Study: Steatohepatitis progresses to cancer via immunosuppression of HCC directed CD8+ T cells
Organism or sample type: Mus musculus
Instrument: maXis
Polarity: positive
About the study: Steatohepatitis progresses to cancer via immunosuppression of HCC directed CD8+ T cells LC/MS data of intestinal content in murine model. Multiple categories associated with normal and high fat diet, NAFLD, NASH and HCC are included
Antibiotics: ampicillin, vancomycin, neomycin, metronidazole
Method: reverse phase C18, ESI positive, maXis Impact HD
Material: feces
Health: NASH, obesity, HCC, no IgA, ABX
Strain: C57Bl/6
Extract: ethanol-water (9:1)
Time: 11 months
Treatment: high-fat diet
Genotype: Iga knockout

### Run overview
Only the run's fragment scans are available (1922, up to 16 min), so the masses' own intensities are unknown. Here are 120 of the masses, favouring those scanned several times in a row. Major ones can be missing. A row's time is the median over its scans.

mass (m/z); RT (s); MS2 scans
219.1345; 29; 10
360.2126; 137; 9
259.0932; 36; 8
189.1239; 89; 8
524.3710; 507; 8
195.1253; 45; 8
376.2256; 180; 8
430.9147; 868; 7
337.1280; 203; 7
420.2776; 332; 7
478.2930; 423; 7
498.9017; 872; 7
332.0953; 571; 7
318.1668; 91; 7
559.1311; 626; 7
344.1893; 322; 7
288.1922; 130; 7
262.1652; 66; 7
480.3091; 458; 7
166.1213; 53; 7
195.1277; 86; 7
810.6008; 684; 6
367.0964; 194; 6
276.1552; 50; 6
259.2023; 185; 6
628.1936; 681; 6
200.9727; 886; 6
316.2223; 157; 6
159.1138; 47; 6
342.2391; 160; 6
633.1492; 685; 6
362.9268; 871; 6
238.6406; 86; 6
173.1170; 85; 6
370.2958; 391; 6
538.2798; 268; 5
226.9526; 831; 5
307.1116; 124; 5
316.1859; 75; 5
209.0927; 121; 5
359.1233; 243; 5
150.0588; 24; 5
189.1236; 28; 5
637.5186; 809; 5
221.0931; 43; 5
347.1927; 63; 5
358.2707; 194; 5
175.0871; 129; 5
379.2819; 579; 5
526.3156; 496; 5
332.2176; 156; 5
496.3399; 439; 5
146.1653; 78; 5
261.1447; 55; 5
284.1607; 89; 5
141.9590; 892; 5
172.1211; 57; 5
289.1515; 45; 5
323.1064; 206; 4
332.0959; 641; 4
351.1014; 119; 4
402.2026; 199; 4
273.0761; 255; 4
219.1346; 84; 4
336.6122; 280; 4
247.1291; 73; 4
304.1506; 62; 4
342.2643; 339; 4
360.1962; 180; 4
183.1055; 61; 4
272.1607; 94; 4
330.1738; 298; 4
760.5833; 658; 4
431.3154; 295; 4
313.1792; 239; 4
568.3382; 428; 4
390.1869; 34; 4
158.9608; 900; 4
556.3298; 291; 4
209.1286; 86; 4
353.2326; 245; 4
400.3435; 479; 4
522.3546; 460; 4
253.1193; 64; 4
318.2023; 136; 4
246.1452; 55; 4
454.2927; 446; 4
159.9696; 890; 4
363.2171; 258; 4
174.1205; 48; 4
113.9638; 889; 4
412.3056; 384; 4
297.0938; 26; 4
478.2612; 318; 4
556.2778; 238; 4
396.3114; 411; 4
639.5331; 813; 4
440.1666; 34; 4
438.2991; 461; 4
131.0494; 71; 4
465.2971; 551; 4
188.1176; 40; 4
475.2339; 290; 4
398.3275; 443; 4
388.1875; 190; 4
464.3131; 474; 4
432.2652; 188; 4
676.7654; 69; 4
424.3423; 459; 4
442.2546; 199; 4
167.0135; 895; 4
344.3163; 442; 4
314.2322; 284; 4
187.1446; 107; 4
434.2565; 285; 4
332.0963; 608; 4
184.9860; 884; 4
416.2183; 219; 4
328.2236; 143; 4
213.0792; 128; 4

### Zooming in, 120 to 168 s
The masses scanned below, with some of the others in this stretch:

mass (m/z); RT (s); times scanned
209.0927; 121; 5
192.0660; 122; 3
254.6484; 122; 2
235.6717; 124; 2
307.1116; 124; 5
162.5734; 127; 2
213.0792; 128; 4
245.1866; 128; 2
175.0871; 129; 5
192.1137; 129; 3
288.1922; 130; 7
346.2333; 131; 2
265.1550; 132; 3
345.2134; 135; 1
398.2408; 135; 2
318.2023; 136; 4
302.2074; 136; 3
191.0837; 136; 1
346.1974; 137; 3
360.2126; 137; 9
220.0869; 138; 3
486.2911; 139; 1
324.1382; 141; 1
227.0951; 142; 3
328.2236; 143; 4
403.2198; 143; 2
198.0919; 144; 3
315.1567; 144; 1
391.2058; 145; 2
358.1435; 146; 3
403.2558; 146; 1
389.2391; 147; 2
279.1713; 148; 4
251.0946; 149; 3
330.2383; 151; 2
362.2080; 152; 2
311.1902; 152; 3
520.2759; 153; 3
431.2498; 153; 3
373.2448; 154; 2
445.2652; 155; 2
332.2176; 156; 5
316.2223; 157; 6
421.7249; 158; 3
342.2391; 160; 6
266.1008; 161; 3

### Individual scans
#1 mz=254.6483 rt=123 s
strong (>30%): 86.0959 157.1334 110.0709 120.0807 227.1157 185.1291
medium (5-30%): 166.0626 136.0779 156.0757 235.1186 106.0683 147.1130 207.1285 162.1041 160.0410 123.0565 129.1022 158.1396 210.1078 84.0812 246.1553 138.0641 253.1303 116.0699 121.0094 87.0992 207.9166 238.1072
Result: No annotation.

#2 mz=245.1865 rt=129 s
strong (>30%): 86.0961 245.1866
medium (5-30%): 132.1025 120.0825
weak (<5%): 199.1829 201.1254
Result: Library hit: Leucylleucine; C12H24N2O3; [M+H]+; CC(C)CC(N)C(=O)NC(CC(C)C)C(=O)O. The spectrum does not separate it from H-Leu-Ile-OH (CCC(C)C(NC(=O)C(N)CC(C)C)C(=O)O).
Annotated peaks: 245.1866 C12H25N2O3+ (precursor); 132.1025 C6H14NO2+; 120.0825 C8H10N+; 86.0961 C5H12N+

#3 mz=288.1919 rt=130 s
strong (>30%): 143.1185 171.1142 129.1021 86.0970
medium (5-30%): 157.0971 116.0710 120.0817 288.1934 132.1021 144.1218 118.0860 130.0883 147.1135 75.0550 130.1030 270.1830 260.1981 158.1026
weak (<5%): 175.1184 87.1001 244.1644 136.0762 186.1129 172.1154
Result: Likely formula C13H25N3O4 ([M+H]+, ion C13H26N3O4+).
Annotated peaks: 288.1934 C13H26N3O4+ (precursor); 270.1830 C13H24N3O3+ (loss of H2O); 260.1981 C12H26N3O3+ (loss of CO); 244.1644 C11H22N3O3+ (loss of C2H4O); 186.1129 C9H16NO3+; 171.1142 C8H15N2O2+; 157.0971 C7H13N2O2+; 147.1135 C6H15N2O2+; 143.1185 C7H15N2O+; 136.0762 C8H10NO+; 132.1021 C6H14NO2+; 129.1021 C6H13N2O+; 120.0817 C8H10N+; 118.0860 C5H12NO2+; 116.0710 C5H10NO2+; 86.0970 C5H12N+; 75.0550 C2H7N2O+
Ranked candidates for C13H25N3O4 [M+H]+: Gly-Ile-Val, CCC(C)C(NC(=O)CN)C(=O)NC(C(=O)O)C(C)C (17%); Gly-Leu-Val, CC(C)CC(NC(=O)CN)C(=O)NC(C(=O)O)C(C)C (9%); Gly-Val-Ile, CCC(C)C(NC(=O)C(NC(=O)CN)C(C)C)C(=O)O (3%); other (71%)

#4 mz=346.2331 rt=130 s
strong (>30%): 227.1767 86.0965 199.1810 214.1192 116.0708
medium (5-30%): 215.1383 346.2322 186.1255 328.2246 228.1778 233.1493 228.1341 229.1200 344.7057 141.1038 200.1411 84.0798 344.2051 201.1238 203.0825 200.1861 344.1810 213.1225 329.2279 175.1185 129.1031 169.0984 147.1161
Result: Likely formula C16H31N3O5 ([M+H]+, ion C16H32N3O5+). Class: Polypeptides.
Annotated peaks: 346.2322 C16H32N3O5+ (precursor); 328.2246 C16H30N3O4+ (loss of H2O); 233.1493 C10H21N2O4+; 229.1200 C10H17N2O4+; 228.1341 C10H18N3O3+; 227.1767 C12H23N2O2+; 215.1383 C10H19N2O3+; 214.1192 C9H16N3O3+; 213.1225 C10H17N2O3+; 201.1238 C9H17N2O3+; 199.1810 C11H23N2O+; 169.0984 C8H13N2O2+; 147.1161 C11H15+; 141.1038 C7H13N2O+; 129.1031 C6H13N2O+; 116.0708 C5H10NO2+; 86.0965 C5H12N+; 84.0798 C5H10N+

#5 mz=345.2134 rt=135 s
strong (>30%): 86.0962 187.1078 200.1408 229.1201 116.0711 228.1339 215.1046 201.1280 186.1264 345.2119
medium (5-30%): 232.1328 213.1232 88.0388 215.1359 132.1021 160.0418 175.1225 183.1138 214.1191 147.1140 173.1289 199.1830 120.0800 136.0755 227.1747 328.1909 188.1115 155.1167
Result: Likely formula C15H28N4O5 ([M+H]+, ion C15H29N4O5+).
Annotated peaks: 345.2119 C15H29N4O5+ (precursor); 232.1328 C14H18NO2+; 229.1201 C10H17N2O4+; 228.1339 C10H18N3O3+; 227.1747 C12H23N2O2+; 214.1191 C9H16N3O3+; 213.1232 C10H17N2O3+; 187.1078 C8H15N2O3+; 186.1264 C13H16N+; 183.1138 C9H15N2O2+; 175.1225 C11H15N2+; 173.1289 C8H17N2O2+; 155.1167 C8H15N2O+; 147.1140 C6H15N2O2+; 136.0755 C8H10NO+; 132.1021 C6H14NO2+; 120.0800 C8H10N+; 116.0711 C5H10NO2+; 88.0388 C3H6NO2+; 86.0962 C5H12N+
Ranked candidates for C15H28N4O5 [M+H]+: Leu-Asn-Val, CC(C)CC(N)C(=O)NC(CC(N)=O)C(=O)NC(C(=O)O)C(C)C (8%); Ile-Asn-Val, CCC(C)C(N)C(=O)NC(CC(N)=O)C(=O)NC(C(=O)O)C(C)C (7%); Asn-Ile-Val, CCC(C)C(NC(=O)C(N)CC(N)=O)C(=O)NC(C(=O)O)C(C)C (3%); other (82%)

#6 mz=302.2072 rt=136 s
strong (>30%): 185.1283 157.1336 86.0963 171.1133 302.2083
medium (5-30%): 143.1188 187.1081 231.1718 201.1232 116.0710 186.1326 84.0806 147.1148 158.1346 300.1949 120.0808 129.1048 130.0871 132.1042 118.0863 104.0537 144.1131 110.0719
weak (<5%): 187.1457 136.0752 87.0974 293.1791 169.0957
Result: Likely formula C14H27N3O4 ([M+H]+, ion C14H28N3O4+).
Annotated peaks: 302.2083 C14H28N3O4+ (precursor); 231.1718 C11H23N2O3+ (loss of C3H5NO); 201.1232 C9H17N2O3+; 187.1457 C9H19N2O2+; 187.1081 C8H15N2O3+; 185.1283 C9H17N2O2+; 171.1133 C8H15N2O2+; 169.0957 C8H13N2O2+; 157.1336 C8H17N2O+; 144.1131 C6H14N3O+; 143.1188 C7H15N2O+; 136.0752 C8H10NO+; 130.0871 C6H12NO2+; 120.0808 C8H10N+; 118.0863 C5H12NO2+; 116.0710 C5H10NO2+; 110.0719 C5H8N3+; 86.0963 C5H12N+; 84.0806 C5H10N+
Ranked candidates for C14H27N3O4 [M+H]+: Ala-Leu-Val, CC(C)CC(NC(=O)C(C)N)C(=O)NC(C(=O)O)C(C)C (18%); Ala-Ile-Val, CCC(C)C(NC(=O)C(C)N)C(=O)NC(C(=O)O)C(C)C (9%); Ala-Val-Leu, CC(C)CC(NC(=O)C(NC(=O)C(C)N)C(C)C)C(=O)O (3%); other (70%)

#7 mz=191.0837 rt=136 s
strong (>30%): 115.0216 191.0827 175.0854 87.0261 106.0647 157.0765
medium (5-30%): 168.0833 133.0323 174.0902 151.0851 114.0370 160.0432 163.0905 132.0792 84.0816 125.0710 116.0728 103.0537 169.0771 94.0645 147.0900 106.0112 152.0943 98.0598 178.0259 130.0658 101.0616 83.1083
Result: Low-mass fragments fit 84.0816 C5H10N+.

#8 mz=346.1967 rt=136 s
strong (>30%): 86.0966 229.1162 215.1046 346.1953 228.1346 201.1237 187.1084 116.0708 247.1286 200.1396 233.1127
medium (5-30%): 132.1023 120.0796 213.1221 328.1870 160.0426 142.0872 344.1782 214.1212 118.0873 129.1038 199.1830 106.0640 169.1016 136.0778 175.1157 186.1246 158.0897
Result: Likely formula C15H27N3O6 ([M+H]+, ion C15H28N3O6+).
Annotated peaks: 346.1953 C15H28N3O6+ (precursor); 328.1870 C15H26N3O5+ (loss of H2O); 247.1286 C10H19N2O5+ (loss of C5H9NO); 233.1127 C9H17N2O5+; 229.1162 C10H17N2O4+; 228.1346 C10H18N3O3+; 214.1212 C14H16NO+; 213.1221 C10H17N2O3+; 201.1237 C9H17N2O3+; 200.1396 C9H18N3O2+; 187.1084 C8H15N2O3+; 186.1246 C8H16N3O2+; 169.1016 C13H13+; 142.0872 C7H12NO2+; 132.1023 C6H14NO2+; 129.1038 C6H13N2O+; 120.0796 C8H10N+; 118.0873 C5H12NO2+; 116.0708 C5H10NO2+; 106.0640 C7H8N+; 86.0966 C5H12N+

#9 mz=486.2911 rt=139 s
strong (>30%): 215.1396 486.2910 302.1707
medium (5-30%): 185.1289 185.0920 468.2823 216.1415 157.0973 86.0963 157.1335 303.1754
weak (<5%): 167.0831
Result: Likely formula C22H39N5O7 ([M+H]+, ion C22H40N5O7+). Class: Polypeptides.
Annotated peaks: 486.2910 C22H40N5O7+ (precursor); 468.2823 C22H38N5O6+ (loss of H2O); 302.1707 C13H24N3O5+; 215.1396 C10H19N2O3+; 185.1289 C9H17N2O2+; 185.0920 C8H13N2O3+; 167.0831 C8H11N2O2+; 157.1335 C8H17N2O+; 157.0973 C7H13N2O2+; 86.0963 C5H12N+
Ranked candidates for C22H39N5O7 [M+H]+: CC(C)CC(N)C(=O)NC(C)C(=O)NC(CO)C(=O)N1CCCC1C(=O)NC(C(=O)O)C(C)C (in silico) (9%); CC(C)CC(NC(=O)C(C)N)C(=O)NC(CO)C(=O)N1CCCC1C(=O)NC(C(=O)O)C(C)C (in silico) (3%); other (88%)

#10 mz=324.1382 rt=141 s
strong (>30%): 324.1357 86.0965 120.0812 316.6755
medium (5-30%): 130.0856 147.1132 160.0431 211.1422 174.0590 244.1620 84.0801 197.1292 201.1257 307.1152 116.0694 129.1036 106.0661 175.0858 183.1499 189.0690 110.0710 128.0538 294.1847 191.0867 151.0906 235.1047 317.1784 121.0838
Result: [M+H]+ of C15H21N3O3S; best candidate, uncertain: CC1(C)SC(CNC(=O)C(N)c2ccccc2)NC1C(=O)O.
Annotated peaks: 324.1357 C15H22N3O3S+ (precursor); 211.1422 C11H19N2O2+; 197.1292 C10H17N2O2+; 189.0690 C7H13N2O2S+; 183.1499 C10H19N2O+; 175.0858 C10H11N2O+; 174.0590 C7H12NO2S+; 160.0431 C6H10NO2S+; 151.0906 C5H15N2OS+; 147.1132 C6H15N2O2+; 130.0856 C6H12NO2+; 129.1036 C6H13N2O+; 128.0538 C6H10NS+; 120.0812 C8H10N+; 116.0694 C5H10NO2+; 110.0710 C5H8N3+; 106.0661 C7H8N+; 86.0965 C5H12N+; 84.0801 C5H10N+
Ranked candidates for C15H21N3O3S [M+H]+: CC1(C)SC(CNC(=O)C(N)c2ccccc2)NC1C(=O)O (52%); other (48%)

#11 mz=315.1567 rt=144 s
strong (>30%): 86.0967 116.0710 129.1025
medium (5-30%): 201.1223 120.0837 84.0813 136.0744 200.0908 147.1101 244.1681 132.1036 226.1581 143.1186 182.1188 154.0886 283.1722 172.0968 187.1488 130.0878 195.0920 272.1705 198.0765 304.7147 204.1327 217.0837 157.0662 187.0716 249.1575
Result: Tentative composition C14H23N2O6+. This scan alone may not settle the call.
Annotated peaks: 201.1223 C9H17N2O3+; 200.0908 C9H14NO4+; 198.0765 C9H12NO4+; 195.0920 C13H11N2+; 187.0716 C7H11N2O4+; 182.1188 C10H16NO2+; 172.0968 C8H14NO3+; 157.0662 C11H9O+; 143.1186 C7H15N2O+; 136.0744 C8H10NO+; 130.0878 C6H12NO2+; 129.1025 C6H13N2O+; 116.0710 C5H10NO2+; 86.0967 C5H12N+; 84.0813 C5H10N+

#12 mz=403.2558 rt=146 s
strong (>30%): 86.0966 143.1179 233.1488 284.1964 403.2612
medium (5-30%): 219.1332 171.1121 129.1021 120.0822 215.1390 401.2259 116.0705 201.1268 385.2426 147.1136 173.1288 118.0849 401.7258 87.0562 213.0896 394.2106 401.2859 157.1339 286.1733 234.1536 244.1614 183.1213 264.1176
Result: Likely formula C18H34N4O6 ([M+H]+, ion C18H35N4O6+).
Annotated peaks: 385.2426 C18H33N4O5+ (loss of H2O); 286.1733 C13H24N3O4+; 284.1964 C14H26N3O3+; 264.1176 C9H18N3O6+; 233.1488 C10H21N2O4+; 219.1332 C9H19N2O4+; 215.1390 C10H19N2O3+; 201.1268 C14H17O+; 173.1288 C8H17N2O2+; 171.1121 C8H15N2O2+; 157.1339 C8H17N2O+; 147.1136 C6H15N2O2+; 143.1179 C7H15N2O+; 129.1021 C6H13N2O+; 120.0822 C8H10N+; 116.0705 C5H10NO2+; 87.0562 C3H7N2O+; 86.0966 C5H12N+

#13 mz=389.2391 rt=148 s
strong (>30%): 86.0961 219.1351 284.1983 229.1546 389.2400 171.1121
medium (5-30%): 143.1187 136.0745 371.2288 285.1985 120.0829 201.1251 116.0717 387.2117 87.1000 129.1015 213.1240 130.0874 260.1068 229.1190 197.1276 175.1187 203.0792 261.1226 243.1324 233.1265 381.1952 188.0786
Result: Likely formula C17H32N4O6 ([M+H]+, ion C17H33N4O6+). Class: Polypeptides.
Annotated peaks: 389.2400 C17H33N4O6+ (precursor); 371.2288 C17H31N4O5+ (loss of H2O); 284.1983 C14H26N3O3+; 261.1226 C14H17N2O3+; 229.1546 C11H21N2O3+; 229.1190 C10H17N2O4+; 219.1351 C9H19N2O4+; 213.1240 C10H17N2O3+; 197.1276 C10H17N2O2+; 175.1187 C6H15N4O2+; 171.1121 C8H15N2O2+; 143.1187 C7H15N2O+; 136.0745 C8H10NO+; 130.0874 C6H12NO2+; 129.1015 C6H13N2O+; 116.0717 C5H10NO2+; 86.0961 C5H12N+

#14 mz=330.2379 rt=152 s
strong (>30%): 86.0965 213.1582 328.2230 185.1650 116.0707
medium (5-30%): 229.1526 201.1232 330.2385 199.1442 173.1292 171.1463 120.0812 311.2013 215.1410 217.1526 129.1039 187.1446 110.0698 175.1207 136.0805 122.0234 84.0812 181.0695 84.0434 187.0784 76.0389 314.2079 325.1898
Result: Likely formula C16H31N3O4 ([M+H]+, ion C16H32N3O4+).
Annotated peaks: 330.2385 C16H32N3O4+ (precursor); 314.2079 C15H28N3O4+ (loss of CH4); 229.1526 C11H21N2O3+; 217.1526 C10H21N2O3+; 213.1582 C11H21N2O2+; 201.1232 C9H17N2O3+; 199.1442 C10H19N2O2+; 187.1446 C9H19N2O2+; 185.1650 C10H21N2O+; 173.1292 C8H17N2O2+; 129.1039 C6H13N2O+; 122.0234 C6H4NO2+; 120.0812 C8H10N+; 116.0707 C5H10NO2+; 110.0698 C5H8N3+; 86.0965 C5H12N+; 84.0812 C5H10N+; 84.0434 C4H6NO+; 76.0389 C2H6NO2+

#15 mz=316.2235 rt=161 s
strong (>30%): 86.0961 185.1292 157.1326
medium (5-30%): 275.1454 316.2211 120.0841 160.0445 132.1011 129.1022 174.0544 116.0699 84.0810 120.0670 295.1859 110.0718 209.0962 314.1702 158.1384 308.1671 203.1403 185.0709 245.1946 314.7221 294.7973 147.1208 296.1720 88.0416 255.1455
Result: Tentative composition C15H30N3O4+.
Annotated peaks: 316.2211 C15H30N3O4+ (precursor); 203.1403 C9H19N2O3+; 185.1292 C9H17N2O2+; 157.1326 C8H17N2O+; 132.1011 C6H14NO2+; 129.1022 C6H13N2O+; 120.0670 C4H10NO3+; 116.0699 C5H10NO2+; 110.0718 C5H8N3+; 86.0961 C5H12N+; 84.0810 C5H10N+
Ranked candidates for C15H29N3O4 [M+H]+: Leu-Ala-Leu, CC(C)CC(N)C(=O)NC(C)C(=O)NC(CC(C)C)C(=O)O (19%); Ala-Ile-Ile, CCC(C)C(NC(=O)C(NC(=O)C(C)N)C(C)CC)C(=O)O (6%); Ile-Ala-Ile, CCC(C)C(N)C(=O)NC(C)C(=O)NC(C(=O)O)C(C)CC (5%); Ile-Ala-Leu, CCC(C)C(N)C(=O)NC(C)C(=O)NC(CC(C)C)C(=O)O (4%); Ala-Leu-Leu, CC(C)CC(NC(=O)C(CC(C)C)NC(=O)C(C)N)C(=O)O (4%); other (62%)

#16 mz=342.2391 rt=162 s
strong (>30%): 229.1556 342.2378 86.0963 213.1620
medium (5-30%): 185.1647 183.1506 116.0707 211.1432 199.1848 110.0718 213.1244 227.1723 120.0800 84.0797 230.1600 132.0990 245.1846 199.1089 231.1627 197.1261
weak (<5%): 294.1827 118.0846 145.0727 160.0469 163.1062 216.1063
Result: Tentatively diprotin A, CCC(C)C(N)C(=O)N1CCCC1C(=O)NC(C(=O)O)C(C)CC or a related isomer (C17H31N3O4, [M+H]+). Class: Carboxylic acids and derivatives.
Annotated peaks: 342.2378 C17H32N3O4+ (precursor); 294.1827 C15H24N3O3+; 245.1846 C12H25N2O3+ (loss of C5H7NO); 229.1556 C11H21N2O3+; 213.1620 C16H21+; 213.1244 C10H17N2O3+; 211.1432 C11H19N2O2+; 199.1089 C9H15N2O3+; 185.1647 C10H21N2O+; 183.1506 C10H19N2O+; 163.1062 C6H15N2O3+; 120.0800 C8H10N+; 118.0846 C5H12NO2+; 116.0707 C5H10NO2+; 110.0718 C5H8N3+; 86.0963 C5H12N+; 84.0797 C5H10N+
Ranked candidates for C17H31N3O4 [M+H]+: diprotin A, CCC(C)C(N)C(=O)N1CCCC1C(=O)NC(C(=O)O)C(C)CC (15%); other (85%)

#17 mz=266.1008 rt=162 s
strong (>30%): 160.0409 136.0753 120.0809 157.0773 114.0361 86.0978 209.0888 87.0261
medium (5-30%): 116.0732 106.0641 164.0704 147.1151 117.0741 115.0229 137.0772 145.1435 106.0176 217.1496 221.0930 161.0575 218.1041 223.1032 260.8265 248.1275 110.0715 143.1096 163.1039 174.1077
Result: Tentative composition C11H17NNaO5+. Another ion of the same compound would help confirm this.

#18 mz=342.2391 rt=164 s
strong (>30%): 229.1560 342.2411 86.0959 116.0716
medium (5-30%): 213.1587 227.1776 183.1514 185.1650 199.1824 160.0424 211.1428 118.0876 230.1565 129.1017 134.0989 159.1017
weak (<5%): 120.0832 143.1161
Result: Tentatively diprotin A, CCC(C)C(N)C(=O)N1CCCC1C(=O)NC(C(=O)O)C(C)CC or a related isomer (C17H31N3O4, [M+H]+). Class: Carboxylic acids and derivatives.
Annotated peaks: 342.2411 C17H32N3O4+ (precursor); 229.1560 C11H21N2O3+; 227.1776 C12H23N2O2+; 213.1587 C11H21N2O2+; 211.1428 C11H19N2O2+; 199.1824 C11H23N2O+; 185.1650 C10H21N2O+; 159.1017 C8H15O3+; 143.1161 C7H15N2O+; 129.1017 C6H13N2O+; 118.0876 C5H12NO2+; 116.0716 C5H10NO2+; 86.0959 C5H12N+
Ranked candidates for C17H31N3O4 [M+H]+: diprotin A, CCC(C)C(N)C(=O)N1CCCC1C(=O)NC(C(=O)O)C(C)CC (15%); other (85%)

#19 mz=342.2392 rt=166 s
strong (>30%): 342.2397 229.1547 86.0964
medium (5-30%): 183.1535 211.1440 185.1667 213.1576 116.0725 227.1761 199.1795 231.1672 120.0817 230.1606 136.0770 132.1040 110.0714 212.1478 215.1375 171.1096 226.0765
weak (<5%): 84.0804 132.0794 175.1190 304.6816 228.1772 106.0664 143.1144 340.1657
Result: Tentatively diprotin A, CCC(C)C(N)C(=O)N1CCCC1C(=O)NC(C(=O)O)C(C)CC or a related isomer (C17H31N3O4, [M+H]+). Class: Carboxylic acids and derivatives.
Annotated peaks: 342.2397 C17H32N3O4+ (precursor); 229.1547 C11H21N2O3+; 227.1761 C12H23N2O2+; 215.1375 C10H19N2O3+; 213.1576 C11H21N2O2+; 211.1440 C11H19N2O2+; 199.1795 C11H23N2O+; 185.1667 C10H21N2O+; 136.0770 C8H10NO+; 132.0794 C9H10N+; 120.0817 C8H10N+; 110.0714 C5H8N3+; 106.0664 C7H8N+; 86.0964 C5H12N+; 84.0804 C5H10N+
Ranked candidates for C17H31N3O4 [M+H]+: diprotin A, CCC(C)C(N)C(=O)N1CCCC1C(=O)NC(C(=O)O)C(C)CC (15%); other (85%)

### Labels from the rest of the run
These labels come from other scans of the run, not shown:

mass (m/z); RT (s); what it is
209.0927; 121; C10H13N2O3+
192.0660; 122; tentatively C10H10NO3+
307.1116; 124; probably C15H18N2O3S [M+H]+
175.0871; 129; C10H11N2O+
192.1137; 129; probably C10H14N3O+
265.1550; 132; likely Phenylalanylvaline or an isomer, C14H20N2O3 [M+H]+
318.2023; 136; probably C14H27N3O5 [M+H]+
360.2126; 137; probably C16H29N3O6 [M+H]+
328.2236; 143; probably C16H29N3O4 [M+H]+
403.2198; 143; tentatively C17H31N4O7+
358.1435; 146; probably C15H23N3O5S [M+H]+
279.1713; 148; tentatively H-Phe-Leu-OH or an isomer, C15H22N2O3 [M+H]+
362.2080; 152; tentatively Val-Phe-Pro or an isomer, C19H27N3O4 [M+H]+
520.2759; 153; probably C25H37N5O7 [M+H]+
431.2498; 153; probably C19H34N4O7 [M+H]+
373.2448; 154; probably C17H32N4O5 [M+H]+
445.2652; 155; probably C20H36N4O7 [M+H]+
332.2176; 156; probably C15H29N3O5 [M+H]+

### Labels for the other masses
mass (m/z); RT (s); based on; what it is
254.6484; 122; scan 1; unassigned
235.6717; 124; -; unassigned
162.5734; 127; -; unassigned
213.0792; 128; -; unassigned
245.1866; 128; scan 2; putatively Leucylleucine or an isomer, C12H24N2O3 [M+H]+
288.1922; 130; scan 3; probably C13H25N3O4 [M+H]+
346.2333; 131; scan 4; probably C16H31N3O5 [M+H]+
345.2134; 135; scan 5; probably C15H28N4O5 [M+H]+
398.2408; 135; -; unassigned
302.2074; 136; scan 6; probably C14H27N3O4 [M+H]+
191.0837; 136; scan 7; unassigned
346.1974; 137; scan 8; probably C15H27N3O6 [M+H]+
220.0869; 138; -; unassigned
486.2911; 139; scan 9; probably C22H39N5O7 [M+H]+
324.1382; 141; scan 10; tentatively CC1(C)SC(CNC(=O)C(N)c2ccccc2)NC1C(=O)O, C15H21N3O3S [M+H]+
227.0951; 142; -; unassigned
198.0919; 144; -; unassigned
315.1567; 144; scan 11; tentatively C14H23N2O6+
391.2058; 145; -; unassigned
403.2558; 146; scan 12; probably C18H34N4O6 [M+H]+
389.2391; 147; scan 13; probably C17H32N4O6 [M+H]+
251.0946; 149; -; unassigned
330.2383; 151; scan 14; probably C16H31N3O4 [M+H]+
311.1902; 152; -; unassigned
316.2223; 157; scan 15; tentatively C15H30N3O4+
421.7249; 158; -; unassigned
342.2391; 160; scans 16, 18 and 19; tentatively diprotin A or an isomer, C17H31N3O4 [M+H]+
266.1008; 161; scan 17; tentatively C11H17NNaO5+